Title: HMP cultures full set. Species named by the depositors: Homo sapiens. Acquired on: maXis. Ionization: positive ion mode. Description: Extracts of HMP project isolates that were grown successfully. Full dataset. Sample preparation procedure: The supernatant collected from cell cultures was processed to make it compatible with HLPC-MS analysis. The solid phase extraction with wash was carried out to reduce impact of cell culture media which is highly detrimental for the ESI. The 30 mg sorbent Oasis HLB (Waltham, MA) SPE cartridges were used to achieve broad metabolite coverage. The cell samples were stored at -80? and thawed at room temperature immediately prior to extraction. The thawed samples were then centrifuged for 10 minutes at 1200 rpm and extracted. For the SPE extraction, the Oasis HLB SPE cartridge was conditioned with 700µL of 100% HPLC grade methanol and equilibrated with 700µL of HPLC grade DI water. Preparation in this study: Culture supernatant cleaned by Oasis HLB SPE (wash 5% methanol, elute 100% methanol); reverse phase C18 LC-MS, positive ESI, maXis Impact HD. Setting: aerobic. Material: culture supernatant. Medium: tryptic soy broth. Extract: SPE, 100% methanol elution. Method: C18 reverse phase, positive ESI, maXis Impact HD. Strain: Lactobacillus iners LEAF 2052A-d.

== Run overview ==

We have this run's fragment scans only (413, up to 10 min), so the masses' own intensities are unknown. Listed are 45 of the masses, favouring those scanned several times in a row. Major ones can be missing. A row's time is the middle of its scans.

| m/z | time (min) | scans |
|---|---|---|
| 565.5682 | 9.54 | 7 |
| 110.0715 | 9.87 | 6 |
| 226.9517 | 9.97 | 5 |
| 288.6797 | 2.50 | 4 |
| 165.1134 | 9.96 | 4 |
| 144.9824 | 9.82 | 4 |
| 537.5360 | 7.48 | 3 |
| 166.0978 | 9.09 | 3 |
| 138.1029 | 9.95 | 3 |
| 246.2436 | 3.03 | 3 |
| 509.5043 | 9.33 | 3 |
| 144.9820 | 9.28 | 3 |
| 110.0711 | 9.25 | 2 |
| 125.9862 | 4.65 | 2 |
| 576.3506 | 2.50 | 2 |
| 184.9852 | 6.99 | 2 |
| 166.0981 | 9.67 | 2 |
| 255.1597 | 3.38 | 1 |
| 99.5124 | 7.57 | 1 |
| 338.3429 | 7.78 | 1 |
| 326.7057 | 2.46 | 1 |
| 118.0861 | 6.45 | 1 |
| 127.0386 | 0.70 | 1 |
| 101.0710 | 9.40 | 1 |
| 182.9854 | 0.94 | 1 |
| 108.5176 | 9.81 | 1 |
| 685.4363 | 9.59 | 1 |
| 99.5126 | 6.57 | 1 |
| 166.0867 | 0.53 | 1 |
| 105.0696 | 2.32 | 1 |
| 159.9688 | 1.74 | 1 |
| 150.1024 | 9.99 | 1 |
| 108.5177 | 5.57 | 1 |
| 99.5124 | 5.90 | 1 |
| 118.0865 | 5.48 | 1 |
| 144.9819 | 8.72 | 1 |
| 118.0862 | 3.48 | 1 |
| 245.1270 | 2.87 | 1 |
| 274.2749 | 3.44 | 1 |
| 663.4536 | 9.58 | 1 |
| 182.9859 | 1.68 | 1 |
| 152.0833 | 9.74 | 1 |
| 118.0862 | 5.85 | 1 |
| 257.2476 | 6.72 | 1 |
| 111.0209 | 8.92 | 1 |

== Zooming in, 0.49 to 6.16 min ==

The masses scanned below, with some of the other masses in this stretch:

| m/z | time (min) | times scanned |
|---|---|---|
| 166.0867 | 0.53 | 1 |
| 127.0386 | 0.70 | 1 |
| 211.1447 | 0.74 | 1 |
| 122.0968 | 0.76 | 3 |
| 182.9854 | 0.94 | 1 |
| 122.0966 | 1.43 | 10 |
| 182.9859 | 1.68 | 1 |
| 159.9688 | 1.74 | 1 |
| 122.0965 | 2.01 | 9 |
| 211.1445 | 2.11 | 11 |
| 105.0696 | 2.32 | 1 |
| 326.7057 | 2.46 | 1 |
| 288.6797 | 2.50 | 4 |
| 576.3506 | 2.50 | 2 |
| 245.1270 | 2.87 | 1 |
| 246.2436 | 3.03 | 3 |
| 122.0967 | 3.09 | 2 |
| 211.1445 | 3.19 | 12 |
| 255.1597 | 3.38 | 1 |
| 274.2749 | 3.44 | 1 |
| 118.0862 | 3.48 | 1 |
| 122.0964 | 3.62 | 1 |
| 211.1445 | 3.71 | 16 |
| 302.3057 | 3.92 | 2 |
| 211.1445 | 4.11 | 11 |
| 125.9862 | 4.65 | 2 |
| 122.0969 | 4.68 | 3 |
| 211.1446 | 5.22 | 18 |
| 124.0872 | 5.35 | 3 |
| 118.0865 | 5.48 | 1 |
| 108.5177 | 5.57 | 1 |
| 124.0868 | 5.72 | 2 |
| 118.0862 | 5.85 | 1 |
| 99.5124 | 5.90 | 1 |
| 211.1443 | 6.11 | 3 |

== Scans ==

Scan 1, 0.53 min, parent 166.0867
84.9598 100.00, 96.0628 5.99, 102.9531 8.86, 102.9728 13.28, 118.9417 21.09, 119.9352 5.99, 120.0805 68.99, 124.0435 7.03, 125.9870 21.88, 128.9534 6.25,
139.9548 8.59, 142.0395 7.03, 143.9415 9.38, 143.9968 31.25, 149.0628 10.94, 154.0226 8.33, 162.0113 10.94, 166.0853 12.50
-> The ion is C9H12NO2+. Some main peaks are unassigned, so the spectrum may be mixed.

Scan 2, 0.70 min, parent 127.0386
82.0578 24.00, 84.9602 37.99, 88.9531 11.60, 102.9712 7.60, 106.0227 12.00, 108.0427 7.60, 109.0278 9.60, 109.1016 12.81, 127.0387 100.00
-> Tentative composition C6H7O3+. A better scan would help confirm this.

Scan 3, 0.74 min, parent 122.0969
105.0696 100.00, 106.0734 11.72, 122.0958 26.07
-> The ion is C8H12N+. A better scan would help confirm this. Estimated probability 0.98.
Fragment ions: 122.0958: C8H12N+ precursor; 105.0696: C8H9+

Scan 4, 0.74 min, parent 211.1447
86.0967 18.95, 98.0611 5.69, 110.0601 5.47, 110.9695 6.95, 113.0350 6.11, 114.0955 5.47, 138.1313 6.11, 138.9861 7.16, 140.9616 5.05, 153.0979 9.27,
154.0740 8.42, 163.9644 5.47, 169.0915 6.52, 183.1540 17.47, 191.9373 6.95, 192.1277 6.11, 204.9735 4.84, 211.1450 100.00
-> Tentatively Cyclo(proline-leucine), CC(C)CC1NC(=O)C2CCCN2C1=O or a related isomer (C11H18N2O2, [M+H]+).

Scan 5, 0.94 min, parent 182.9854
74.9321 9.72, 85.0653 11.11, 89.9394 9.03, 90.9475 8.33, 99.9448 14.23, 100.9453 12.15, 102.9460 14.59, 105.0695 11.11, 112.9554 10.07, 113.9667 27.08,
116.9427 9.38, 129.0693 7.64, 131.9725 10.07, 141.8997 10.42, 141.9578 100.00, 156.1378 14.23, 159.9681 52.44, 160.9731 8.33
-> Reads as inorganic or metal-containing ion. A better scan would help confirm this. Estimated probability 0.77.

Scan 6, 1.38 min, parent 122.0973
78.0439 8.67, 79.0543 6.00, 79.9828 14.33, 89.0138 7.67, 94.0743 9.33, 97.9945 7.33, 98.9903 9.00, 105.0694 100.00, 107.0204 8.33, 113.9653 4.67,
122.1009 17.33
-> The ion is C8H12N+. A better scan would help confirm this. Estimated probability 0.98.
Fragment ions: 105.0694: C8H9+; 79.0543: C6H7+

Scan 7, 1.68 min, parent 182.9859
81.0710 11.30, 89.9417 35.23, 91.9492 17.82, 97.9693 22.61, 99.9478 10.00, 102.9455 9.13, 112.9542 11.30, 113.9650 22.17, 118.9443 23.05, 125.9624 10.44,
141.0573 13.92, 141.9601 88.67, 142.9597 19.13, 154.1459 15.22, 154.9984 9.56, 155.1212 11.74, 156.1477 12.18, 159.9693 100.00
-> Reads as inorganic or metal-containing ion. A better scan would help confirm this. Estimated probability 0.74.

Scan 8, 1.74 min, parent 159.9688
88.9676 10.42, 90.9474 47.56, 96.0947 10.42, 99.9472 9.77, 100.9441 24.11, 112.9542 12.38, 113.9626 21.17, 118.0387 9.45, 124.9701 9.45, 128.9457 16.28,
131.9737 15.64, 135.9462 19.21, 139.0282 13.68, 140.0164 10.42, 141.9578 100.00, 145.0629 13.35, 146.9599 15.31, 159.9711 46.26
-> Tentative composition C4H2NO4S+. The call may need more than this one scan.

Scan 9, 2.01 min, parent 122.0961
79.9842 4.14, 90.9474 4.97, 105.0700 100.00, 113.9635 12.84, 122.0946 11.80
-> The ion is C8H12N+. A better scan would help confirm this. Estimated probability 0.98.
Fragment ions: 105.0700: C8H9+

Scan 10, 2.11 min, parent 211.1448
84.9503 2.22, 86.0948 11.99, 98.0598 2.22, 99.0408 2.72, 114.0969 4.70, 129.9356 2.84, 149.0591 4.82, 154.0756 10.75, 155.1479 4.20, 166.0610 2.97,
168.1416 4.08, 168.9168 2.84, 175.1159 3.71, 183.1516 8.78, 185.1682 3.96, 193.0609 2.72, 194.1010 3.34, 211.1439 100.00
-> The ion is C11H19N2O2+. A better scan would help confirm this.

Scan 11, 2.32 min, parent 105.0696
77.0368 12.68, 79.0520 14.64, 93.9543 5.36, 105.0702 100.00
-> The ion is C8H9+. A better scan would help confirm this.

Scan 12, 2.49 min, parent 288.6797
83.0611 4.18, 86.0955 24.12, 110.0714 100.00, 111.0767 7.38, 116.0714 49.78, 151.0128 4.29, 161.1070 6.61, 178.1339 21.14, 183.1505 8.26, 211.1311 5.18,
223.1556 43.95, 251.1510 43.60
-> Fragments with one fitting formula: 86.0955 C5H12N+. Commonly read as 86.0955 (leucine or isoleucine immonium), though other structures fit.

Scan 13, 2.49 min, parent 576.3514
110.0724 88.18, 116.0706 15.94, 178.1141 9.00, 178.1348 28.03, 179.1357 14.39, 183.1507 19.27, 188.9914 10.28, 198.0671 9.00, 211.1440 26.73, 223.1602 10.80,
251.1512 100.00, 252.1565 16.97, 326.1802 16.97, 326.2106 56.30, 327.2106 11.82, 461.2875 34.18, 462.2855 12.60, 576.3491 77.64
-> Tentative composition C28H46N7O6+. Estimated probability 0.73.
Candidates for C28H45N7O6 [M+H]+, with the chance of each: CC(C)CC(NC(=O)C1CCCN1C(=O)C(CC(C)C)NC(=O)C(N)Cc1cnc[nH]1)C(=O)N1CCCC1C(=O)O, p=0.15; CC(C)CC(N)C(=O)NC(Cc1cnc[nH]1)C(=O)N1CCCC1C(=O)NC(CC(C)C)C(=O)N1CCCC1C(=O)O (in silico), p=0.08; CCC(C)C(NC(=O)C1CCCN1C(=O)C(NC(=O)C(N)Cc1cnc[nH]1)C(C)CC)C(=O)N1CCCC1C(=O)O (in silico), p=0.06; something else, p=0.71
Fragment ions: 576.3491: C28H46N7O6+ precursor; 326.2106: C21H28NO2+; 326.1802: C14H24N5O4+; 211.1440: C11H19N2O2+; 178.1348: C12H18O+•; 116.0706: C5H10NO2+

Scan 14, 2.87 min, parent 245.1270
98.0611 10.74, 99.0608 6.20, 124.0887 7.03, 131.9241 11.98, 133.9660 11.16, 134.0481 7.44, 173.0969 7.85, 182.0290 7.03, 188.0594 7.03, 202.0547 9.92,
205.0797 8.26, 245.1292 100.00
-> Tentative composition C14H17N2O2+. A better scan would help confirm this.

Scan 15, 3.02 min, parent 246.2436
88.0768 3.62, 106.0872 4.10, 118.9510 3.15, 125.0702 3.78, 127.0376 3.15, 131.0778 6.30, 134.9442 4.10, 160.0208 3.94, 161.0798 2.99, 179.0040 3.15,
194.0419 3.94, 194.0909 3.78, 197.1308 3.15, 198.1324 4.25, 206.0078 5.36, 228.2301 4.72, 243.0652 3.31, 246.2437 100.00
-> The ion is C14H32NO2+. A better scan would help confirm this.

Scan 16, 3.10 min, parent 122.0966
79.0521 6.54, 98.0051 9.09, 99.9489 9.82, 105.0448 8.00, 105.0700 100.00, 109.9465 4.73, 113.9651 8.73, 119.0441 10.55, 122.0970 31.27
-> The ion is C8H12N+. A better scan would help confirm this. Estimated probability 0.94.
Fragment ions: 122.0970: C8H12N+ precursor; 105.0700: C8H9+

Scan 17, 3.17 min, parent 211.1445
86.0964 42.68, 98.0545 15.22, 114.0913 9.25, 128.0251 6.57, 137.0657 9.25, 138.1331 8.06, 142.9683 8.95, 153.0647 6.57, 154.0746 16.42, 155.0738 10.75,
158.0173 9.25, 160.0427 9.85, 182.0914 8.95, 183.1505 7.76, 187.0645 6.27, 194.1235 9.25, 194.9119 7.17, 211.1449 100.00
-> C11H19N2O2+; most likely C11H18N2O2 as [M+H]+. No structure assigned.

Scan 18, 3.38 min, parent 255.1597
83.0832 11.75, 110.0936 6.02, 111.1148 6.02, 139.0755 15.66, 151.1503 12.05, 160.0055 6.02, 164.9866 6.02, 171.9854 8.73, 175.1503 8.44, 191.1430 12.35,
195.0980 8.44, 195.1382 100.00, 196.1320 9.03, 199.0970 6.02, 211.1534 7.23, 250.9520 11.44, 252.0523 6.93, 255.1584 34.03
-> The ion is C14H23O4+. A better scan would help confirm this. Estimated probability 0.90.
Fragment ions: 255.1584: C14H23O4+ precursor; 199.0970: C10H15O4+; 195.1382: C12H19O2+; 191.1430: C13H19O+; 139.0755: C8H11O2+

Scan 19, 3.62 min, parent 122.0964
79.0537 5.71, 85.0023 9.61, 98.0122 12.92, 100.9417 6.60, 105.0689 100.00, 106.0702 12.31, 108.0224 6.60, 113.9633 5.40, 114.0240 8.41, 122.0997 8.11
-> The ion is C8H12N+. A better scan would help confirm this. Estimated probability 0.97.
Fragment ions: 105.0689: C8H9+; 79.0537: C6H7+

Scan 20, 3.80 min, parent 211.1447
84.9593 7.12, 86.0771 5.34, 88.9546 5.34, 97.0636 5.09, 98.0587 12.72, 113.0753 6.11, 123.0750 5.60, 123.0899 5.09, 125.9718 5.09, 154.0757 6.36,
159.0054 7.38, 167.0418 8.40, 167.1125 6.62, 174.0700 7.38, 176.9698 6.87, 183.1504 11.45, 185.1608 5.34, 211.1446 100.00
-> Tentative composition C11H19N2O2+.

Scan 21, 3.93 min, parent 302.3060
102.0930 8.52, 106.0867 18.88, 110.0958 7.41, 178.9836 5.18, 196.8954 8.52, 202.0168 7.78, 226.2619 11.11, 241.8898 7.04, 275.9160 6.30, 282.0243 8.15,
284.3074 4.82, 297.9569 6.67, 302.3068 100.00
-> The ion is C18H40NO2+.

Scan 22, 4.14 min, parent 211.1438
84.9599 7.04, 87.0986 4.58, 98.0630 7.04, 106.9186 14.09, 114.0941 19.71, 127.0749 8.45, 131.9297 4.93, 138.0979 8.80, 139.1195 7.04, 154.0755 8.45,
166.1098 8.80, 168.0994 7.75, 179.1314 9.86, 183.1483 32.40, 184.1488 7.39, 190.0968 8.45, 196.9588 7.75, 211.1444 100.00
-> Tentatively Cyclo(proline-leucine), CC(C)CC1NC(=O)C2CCCN2C1=O or a related isomer (C11H18N2O2, [M+H]+).

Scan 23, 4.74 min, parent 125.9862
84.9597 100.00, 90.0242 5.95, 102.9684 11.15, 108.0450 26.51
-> Probably not a sample metabolite as such: calcium adduct ion, CaC3H4NO2+. Estimated probability 0.65.

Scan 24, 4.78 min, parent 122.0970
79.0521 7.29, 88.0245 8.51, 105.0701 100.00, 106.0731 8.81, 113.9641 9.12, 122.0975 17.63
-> Tentative composition C8H12N+. A better scan would help confirm this. Estimated probability 0.89.
Fragment ions: 122.0975: C8H12N+ precursor; 105.0701: C8H9+

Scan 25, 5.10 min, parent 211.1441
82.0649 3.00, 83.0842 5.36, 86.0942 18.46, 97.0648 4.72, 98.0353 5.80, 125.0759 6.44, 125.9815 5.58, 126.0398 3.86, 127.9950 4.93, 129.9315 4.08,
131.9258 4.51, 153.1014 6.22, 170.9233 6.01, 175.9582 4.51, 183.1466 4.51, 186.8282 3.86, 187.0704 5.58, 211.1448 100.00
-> The ion is C11H19N2O2+. A better scan would help confirm this.

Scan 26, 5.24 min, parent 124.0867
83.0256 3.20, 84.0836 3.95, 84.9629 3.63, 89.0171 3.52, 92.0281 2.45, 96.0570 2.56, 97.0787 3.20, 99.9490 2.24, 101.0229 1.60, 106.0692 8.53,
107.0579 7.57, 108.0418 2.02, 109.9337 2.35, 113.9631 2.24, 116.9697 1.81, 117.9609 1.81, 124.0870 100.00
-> C6H10N3+; most likely C6H9N3 as [M+H]+. No structure assigned.

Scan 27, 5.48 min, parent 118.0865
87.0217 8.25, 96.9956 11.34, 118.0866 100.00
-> Tentative composition C5H12NO2+. A better scan would help confirm this.

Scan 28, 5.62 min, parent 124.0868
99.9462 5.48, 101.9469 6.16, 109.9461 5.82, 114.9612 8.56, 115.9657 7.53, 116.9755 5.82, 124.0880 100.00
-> Tentative composition C6H10N3+.

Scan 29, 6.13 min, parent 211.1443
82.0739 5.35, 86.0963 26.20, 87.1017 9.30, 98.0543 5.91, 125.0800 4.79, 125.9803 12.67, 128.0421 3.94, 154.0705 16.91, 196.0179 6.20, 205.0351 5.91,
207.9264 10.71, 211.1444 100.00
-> Tentative composition C11H19N2O2+.

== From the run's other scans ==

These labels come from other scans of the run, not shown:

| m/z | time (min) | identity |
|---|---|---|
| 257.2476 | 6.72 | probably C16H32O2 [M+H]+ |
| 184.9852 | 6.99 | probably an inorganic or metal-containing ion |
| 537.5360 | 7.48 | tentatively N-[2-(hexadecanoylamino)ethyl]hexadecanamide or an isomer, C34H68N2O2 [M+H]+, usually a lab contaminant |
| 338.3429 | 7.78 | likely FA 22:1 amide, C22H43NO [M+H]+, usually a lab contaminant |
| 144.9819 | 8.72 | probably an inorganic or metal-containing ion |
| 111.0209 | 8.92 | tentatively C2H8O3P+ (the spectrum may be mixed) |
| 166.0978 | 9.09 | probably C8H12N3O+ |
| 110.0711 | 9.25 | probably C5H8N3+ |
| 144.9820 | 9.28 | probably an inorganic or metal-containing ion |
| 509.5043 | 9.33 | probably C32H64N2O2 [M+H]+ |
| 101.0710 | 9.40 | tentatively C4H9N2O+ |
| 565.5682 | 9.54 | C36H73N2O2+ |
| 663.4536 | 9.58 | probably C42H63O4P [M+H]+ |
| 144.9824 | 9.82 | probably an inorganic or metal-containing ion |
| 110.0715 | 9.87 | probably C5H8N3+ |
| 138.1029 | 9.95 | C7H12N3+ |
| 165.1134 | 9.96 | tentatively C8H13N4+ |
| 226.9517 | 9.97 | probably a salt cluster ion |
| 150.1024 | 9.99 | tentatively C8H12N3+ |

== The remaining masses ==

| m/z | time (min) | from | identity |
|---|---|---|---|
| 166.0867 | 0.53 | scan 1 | probably C9H12NO2+ (the spectrum may be mixed) |
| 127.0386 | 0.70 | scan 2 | tentatively C6H7O3+ |
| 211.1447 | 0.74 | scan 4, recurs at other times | tentatively Cyclo(proline-leucine) or an isomer, C11H18N2O2 [M+H]+ (perhaps background, or a peak's tail) |
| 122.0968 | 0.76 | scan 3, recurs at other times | probably C8H12N+ (perhaps background, or a peak's tail) |
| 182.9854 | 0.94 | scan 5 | probably an inorganic or metal-containing ion |
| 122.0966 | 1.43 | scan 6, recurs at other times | probably C8H12N+ (perhaps background, or a peak's tail) |
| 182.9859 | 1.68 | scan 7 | probably an inorganic or metal-containing ion |
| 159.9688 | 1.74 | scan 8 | tentatively C4H2NO4S+ |
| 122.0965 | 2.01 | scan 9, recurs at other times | probably C8H12N+ (perhaps background, or a peak's tail) |
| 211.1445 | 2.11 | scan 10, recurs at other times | probably C11H19N2O2+ (perhaps background, or a peak's tail) |
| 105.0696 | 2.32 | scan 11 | probably C8H9+ |
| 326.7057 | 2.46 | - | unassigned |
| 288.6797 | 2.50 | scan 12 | unassigned |
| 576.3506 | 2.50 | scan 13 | tentatively C28H46N7O6+ |
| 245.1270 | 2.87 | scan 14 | tentatively C14H17N2O2+ |
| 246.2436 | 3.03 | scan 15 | probably C14H32NO2+ |
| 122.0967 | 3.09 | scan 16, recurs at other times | probably C8H12N+ (perhaps background, or a peak's tail) |
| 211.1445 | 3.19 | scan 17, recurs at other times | probably C11H18N2O2 [M+H]+ (perhaps background, or a peak's tail) |
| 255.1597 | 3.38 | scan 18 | probably C14H23O4+ |
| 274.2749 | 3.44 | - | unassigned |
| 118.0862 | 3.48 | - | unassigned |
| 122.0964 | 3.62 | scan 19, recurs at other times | probably C8H12N+ (perhaps background, or a peak's tail) |
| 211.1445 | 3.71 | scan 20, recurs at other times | tentatively C11H19N2O2+ (perhaps background, or a peak's tail) |
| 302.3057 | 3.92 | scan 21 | probably C18H40NO2+ |
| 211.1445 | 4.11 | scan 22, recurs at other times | tentatively Cyclo(proline-leucine) or an isomer, C11H18N2O2 [M+H]+ (perhaps background, or a peak's tail) |
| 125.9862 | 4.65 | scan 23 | probably a calcium adduct ion |
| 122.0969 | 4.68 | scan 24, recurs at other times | tentatively C8H12N+ (perhaps background, or a peak's tail) |
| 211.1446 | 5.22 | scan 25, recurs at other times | probably C11H19N2O2+ (perhaps background, or a peak's tail) |
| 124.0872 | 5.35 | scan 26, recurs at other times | probably C6H9N3 [M+H]+ (perhaps background, or a peak's tail) |
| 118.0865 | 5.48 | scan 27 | tentatively C5H12NO2+ |
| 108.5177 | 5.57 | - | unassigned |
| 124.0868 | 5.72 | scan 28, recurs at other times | tentatively C6H10N3+ (perhaps background, or a peak's tail) |
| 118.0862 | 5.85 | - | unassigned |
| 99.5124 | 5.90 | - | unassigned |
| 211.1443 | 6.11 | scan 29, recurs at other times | tentatively C11H19N2O2+ (perhaps background, or a peak's tail) |
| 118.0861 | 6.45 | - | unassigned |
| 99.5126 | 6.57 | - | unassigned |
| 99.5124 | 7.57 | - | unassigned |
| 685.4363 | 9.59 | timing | probably [M+Na]+ of the molecule that gives 663.4536 (C42H63O4P) |
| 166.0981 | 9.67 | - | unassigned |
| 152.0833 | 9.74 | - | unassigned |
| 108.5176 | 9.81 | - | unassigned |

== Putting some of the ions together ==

- At 9.58 min, 2 masses probably come from one molecule, C42H63O4P: 663.4536 [M+H]+ and 685.4363 [M+Na]+.